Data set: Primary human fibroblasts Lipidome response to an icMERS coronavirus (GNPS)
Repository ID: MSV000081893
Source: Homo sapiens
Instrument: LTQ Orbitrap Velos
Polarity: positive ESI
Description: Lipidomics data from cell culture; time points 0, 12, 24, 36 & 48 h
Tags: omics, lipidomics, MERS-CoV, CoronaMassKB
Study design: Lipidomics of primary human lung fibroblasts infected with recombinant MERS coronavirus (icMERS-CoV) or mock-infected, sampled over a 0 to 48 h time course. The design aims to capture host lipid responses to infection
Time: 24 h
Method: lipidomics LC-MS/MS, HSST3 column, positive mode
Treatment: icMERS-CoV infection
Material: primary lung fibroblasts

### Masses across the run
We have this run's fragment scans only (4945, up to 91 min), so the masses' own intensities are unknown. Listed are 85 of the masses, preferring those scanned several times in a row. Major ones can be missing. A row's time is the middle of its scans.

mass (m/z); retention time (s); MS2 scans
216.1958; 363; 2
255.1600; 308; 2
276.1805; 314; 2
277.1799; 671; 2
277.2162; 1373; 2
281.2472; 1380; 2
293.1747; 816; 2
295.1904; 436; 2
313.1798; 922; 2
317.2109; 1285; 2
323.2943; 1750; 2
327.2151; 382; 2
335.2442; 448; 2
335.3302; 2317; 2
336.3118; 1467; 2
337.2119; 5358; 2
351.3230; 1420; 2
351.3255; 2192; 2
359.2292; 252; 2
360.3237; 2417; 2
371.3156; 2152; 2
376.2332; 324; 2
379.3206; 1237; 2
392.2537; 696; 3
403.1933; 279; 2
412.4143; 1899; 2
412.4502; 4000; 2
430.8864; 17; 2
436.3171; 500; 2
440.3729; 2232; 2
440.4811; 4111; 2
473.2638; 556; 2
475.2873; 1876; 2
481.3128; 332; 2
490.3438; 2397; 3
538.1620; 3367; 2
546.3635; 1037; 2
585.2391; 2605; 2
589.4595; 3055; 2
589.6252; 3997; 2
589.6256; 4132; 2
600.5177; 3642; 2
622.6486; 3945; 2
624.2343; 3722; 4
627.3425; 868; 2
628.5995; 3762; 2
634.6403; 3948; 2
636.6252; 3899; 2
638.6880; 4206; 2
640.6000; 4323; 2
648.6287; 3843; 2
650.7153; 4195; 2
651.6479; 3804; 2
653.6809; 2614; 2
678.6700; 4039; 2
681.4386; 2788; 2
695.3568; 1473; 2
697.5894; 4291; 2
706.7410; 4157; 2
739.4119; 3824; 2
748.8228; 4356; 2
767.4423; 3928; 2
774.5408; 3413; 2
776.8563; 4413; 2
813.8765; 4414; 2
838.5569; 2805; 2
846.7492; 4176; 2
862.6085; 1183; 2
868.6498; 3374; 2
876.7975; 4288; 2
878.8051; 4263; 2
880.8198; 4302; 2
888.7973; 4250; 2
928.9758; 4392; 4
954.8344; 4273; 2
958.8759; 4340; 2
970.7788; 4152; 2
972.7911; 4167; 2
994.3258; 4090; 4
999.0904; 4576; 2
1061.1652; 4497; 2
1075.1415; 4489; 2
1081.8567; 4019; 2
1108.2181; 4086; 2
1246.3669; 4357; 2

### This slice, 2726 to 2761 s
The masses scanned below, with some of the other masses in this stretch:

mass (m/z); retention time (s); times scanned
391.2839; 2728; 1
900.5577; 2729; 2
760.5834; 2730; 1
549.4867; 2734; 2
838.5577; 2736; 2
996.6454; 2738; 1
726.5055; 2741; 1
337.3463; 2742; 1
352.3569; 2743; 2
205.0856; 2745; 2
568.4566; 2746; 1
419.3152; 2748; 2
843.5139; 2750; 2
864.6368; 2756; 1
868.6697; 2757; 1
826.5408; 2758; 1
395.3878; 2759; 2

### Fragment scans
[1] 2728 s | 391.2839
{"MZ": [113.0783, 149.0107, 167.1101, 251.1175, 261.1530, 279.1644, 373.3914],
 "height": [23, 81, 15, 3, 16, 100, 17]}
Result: Tentative composition C24H39O4+. This scan alone may not settle the call. Much of the strong signal is not assigned to this ion.

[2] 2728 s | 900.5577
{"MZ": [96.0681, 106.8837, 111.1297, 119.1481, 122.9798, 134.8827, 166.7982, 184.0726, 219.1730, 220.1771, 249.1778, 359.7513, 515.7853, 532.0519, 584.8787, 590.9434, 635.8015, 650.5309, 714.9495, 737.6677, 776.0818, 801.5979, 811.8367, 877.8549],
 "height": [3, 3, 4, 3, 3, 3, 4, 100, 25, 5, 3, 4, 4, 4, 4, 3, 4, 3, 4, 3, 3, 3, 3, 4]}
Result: Tentative composition C47H83NO13P+. This ion alone may not settle the call.
Peaks: 184.0726: C5H15NO4P+ | 219.1730: C15H23O+

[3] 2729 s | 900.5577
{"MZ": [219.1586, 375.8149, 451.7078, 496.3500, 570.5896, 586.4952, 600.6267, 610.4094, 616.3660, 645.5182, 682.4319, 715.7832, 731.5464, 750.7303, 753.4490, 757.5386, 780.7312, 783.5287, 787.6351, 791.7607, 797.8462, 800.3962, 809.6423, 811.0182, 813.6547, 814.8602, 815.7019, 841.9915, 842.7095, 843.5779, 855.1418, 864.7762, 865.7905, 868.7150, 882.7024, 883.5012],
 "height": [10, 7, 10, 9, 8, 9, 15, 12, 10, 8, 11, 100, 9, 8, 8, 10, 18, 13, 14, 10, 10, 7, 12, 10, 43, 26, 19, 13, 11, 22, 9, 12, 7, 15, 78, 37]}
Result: Tentative composition C47H83NO13P+. This ion alone may not settle the call. Much of the strong signal is not assigned to this ion.

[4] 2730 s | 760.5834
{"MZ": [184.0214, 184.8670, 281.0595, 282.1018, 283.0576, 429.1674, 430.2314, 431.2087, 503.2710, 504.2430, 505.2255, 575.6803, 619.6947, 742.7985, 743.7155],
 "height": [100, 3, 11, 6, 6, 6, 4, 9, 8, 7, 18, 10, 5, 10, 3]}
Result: Tentative composition C42H83NO8P+.

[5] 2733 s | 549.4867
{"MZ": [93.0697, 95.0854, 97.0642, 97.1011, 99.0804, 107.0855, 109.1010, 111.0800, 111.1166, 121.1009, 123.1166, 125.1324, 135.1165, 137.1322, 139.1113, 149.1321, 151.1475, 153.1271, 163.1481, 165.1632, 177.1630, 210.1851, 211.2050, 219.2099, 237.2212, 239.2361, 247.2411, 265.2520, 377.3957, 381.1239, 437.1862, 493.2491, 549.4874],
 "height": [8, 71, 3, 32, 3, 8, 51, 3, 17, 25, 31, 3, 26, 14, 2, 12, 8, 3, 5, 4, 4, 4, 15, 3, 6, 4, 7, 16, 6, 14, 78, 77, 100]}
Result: Tentative composition C35H65O4+.
Peaks: 93.0697: C7H9+ | 95.0854: C7H11+ | 97.1011: C7H13+ | 107.0855: C8H11+ | 109.1010: C8H13+ | 111.1166: C8H15+ | 121.1009: C9H13+ | 123.1166: C9H15+ | 135.1165: C10H15+ | 137.1322: C10H17+ | 149.1321: C11H17+ | 151.1475: C11H19+ | 163.1481: C12H19+ | 165.1632: C12H21+ | 177.1630: C13H21+ | 211.2050: C14H27O+ | 237.2212: C16H29O+ | 239.2361: C16H31O+ | 247.2411: C18H31+ | 265.2520: C18H33O+ | 549.4874: precursor

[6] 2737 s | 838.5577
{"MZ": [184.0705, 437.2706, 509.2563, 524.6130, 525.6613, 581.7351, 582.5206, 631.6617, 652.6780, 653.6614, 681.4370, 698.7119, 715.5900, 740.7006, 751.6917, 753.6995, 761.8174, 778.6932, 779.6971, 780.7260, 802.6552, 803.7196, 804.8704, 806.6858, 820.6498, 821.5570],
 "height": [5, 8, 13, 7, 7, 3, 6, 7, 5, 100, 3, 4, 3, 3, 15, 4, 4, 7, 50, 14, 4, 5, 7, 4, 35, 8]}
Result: Tentative composition C46H81NO10P+. Much of the strong signal is not assigned to this ion.

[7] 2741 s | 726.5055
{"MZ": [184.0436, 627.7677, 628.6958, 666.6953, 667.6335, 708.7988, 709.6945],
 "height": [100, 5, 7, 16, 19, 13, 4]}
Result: Tentative composition C40H73NO8P+.

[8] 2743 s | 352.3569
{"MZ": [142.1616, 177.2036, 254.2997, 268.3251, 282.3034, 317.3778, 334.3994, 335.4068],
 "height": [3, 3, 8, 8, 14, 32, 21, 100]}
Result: Composition C23H46NO+; not identified further. This scan alone may not settle the call. Much of the strong signal is not assigned to this ion.

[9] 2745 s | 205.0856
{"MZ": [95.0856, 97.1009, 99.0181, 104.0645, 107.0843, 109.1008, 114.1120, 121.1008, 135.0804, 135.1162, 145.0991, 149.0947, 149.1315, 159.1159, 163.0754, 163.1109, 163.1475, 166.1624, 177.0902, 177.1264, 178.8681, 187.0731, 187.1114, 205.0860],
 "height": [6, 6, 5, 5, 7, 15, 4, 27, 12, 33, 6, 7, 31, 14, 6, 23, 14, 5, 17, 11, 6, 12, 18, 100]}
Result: Tentative composition C12H13O3+. This scan alone may not settle the call.

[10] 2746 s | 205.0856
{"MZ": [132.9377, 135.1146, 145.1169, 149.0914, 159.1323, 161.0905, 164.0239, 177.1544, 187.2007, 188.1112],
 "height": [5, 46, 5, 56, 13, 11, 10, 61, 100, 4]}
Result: Tentative composition C12H13O3+. This scan alone may not settle the call. Much of the strong signal is not assigned to this ion.

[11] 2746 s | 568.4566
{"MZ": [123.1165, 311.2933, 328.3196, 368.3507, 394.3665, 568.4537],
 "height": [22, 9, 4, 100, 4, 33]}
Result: Likely formula C33H61NO6 ([M+H]+, ion C33H62NO6+).
Possible structures for C33H61NO6 [M+H]+ (probability): CCCCCCCCCCCCCCCCCC(=O)OCCN1C(C)(C)CC(OC(=O)CCC(=O)O)CC1(C)C (in silico): 21% | none of these: 79%
Peaks: 123.1165: C9H15+ | 311.2933: C20H39O2+ | 368.3507: C23H46NO2+ | 394.3665: C25H48NO2+ | 568.4537: precursor

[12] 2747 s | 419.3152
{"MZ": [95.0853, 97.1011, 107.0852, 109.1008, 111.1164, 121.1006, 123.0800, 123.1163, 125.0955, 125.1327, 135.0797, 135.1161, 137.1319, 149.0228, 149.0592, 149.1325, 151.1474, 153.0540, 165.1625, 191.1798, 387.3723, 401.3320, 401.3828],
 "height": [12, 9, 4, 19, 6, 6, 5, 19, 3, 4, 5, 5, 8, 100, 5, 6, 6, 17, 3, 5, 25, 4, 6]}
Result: Tentative composition C26H43O4+. Likely class: Benzene and substituted derivatives.
Peaks: 95.0853: C7H11+ | 97.1011: C7H13+ | 109.1008: C8H13+ | 111.1164: C8H15+ | 121.1006: C9H13+ | 123.0800: C8H11O+ | 123.1163: C9H15+ | 125.1327: C9H17+ | 135.0797: C9H11O+ | 135.1161: C10H15+ | 137.1319: C10H17+ | 149.0228: C8H5O3+ | 149.0592: C9H9O2+ | 149.1325: C11H17+ | 151.1474: C11H19+ | 153.0540: C8H9O3+ | 191.1798: C14H23+

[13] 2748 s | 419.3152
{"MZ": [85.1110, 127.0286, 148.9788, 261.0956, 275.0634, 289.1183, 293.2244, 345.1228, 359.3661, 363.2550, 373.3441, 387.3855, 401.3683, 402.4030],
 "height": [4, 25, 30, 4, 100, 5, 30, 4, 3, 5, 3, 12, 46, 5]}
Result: Tentative composition C26H43O4+. This scan alone may not settle the call. Much of the strong signal is not assigned to this ion.

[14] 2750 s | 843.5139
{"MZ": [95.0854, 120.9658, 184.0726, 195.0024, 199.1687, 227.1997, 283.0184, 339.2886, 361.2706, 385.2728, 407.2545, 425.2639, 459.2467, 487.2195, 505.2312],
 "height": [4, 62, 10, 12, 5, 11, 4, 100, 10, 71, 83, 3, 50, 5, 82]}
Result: Likely formula C46H77O10P ([M+Na]+, ion C46H77NaO10P+). Likely class: Glycerophospholipids.
Peaks: 195.0024: C3H9NaO6P+ | 199.1687: C12H23O2+ | 227.1997: C14H27O2+

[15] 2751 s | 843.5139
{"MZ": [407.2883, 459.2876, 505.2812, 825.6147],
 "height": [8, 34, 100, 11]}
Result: Tentative composition C46H77NaO10P+.

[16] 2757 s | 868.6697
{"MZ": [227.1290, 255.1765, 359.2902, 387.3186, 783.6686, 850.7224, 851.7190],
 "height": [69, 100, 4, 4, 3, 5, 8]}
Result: Composition C46H94NO13+; not identified further. This scan alone may not settle the call.

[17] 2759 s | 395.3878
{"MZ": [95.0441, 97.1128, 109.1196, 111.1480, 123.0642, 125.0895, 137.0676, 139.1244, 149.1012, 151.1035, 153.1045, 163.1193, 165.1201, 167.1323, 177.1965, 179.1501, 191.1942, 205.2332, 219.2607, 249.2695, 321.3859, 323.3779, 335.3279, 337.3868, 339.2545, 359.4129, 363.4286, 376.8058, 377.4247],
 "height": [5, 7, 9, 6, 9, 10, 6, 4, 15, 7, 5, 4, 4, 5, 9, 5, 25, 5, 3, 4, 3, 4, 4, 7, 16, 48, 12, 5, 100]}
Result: Composition C26H51O2+; not identified further. This scan alone may not settle the call. Much of the strong signal is not assigned to this ion.

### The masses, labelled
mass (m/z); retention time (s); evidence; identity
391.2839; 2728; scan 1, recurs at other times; tentatively C24H39O4+ (the spectrum may be mixed) (perhaps background, or a peak's tail)
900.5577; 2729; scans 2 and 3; tentatively C47H83NO13P+
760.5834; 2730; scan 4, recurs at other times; tentatively C42H83NO8P+ (perhaps background, or a peak's tail)
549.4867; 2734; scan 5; tentatively C35H65O4+
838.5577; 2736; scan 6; tentatively C46H81NO10P+ (the spectrum may be mixed)
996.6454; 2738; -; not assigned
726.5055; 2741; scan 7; tentatively C40H73NO8P+
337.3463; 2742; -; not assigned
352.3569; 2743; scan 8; probably C23H46NO+ (the spectrum may be mixed)
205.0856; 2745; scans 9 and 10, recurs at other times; tentatively C12H13O3+ (perhaps background, or a peak's tail)
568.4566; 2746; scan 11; probably C33H61NO6 [M+H]+
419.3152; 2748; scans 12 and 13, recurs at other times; tentatively C26H43O4+ (perhaps background, or a peak's tail)
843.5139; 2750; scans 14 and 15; probably C46H77O10P [M+Na]+
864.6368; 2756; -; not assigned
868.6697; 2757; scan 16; probably C46H94NO13+
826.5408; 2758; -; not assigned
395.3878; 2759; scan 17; probably C26H51O2+ (the spectrum may be mixed)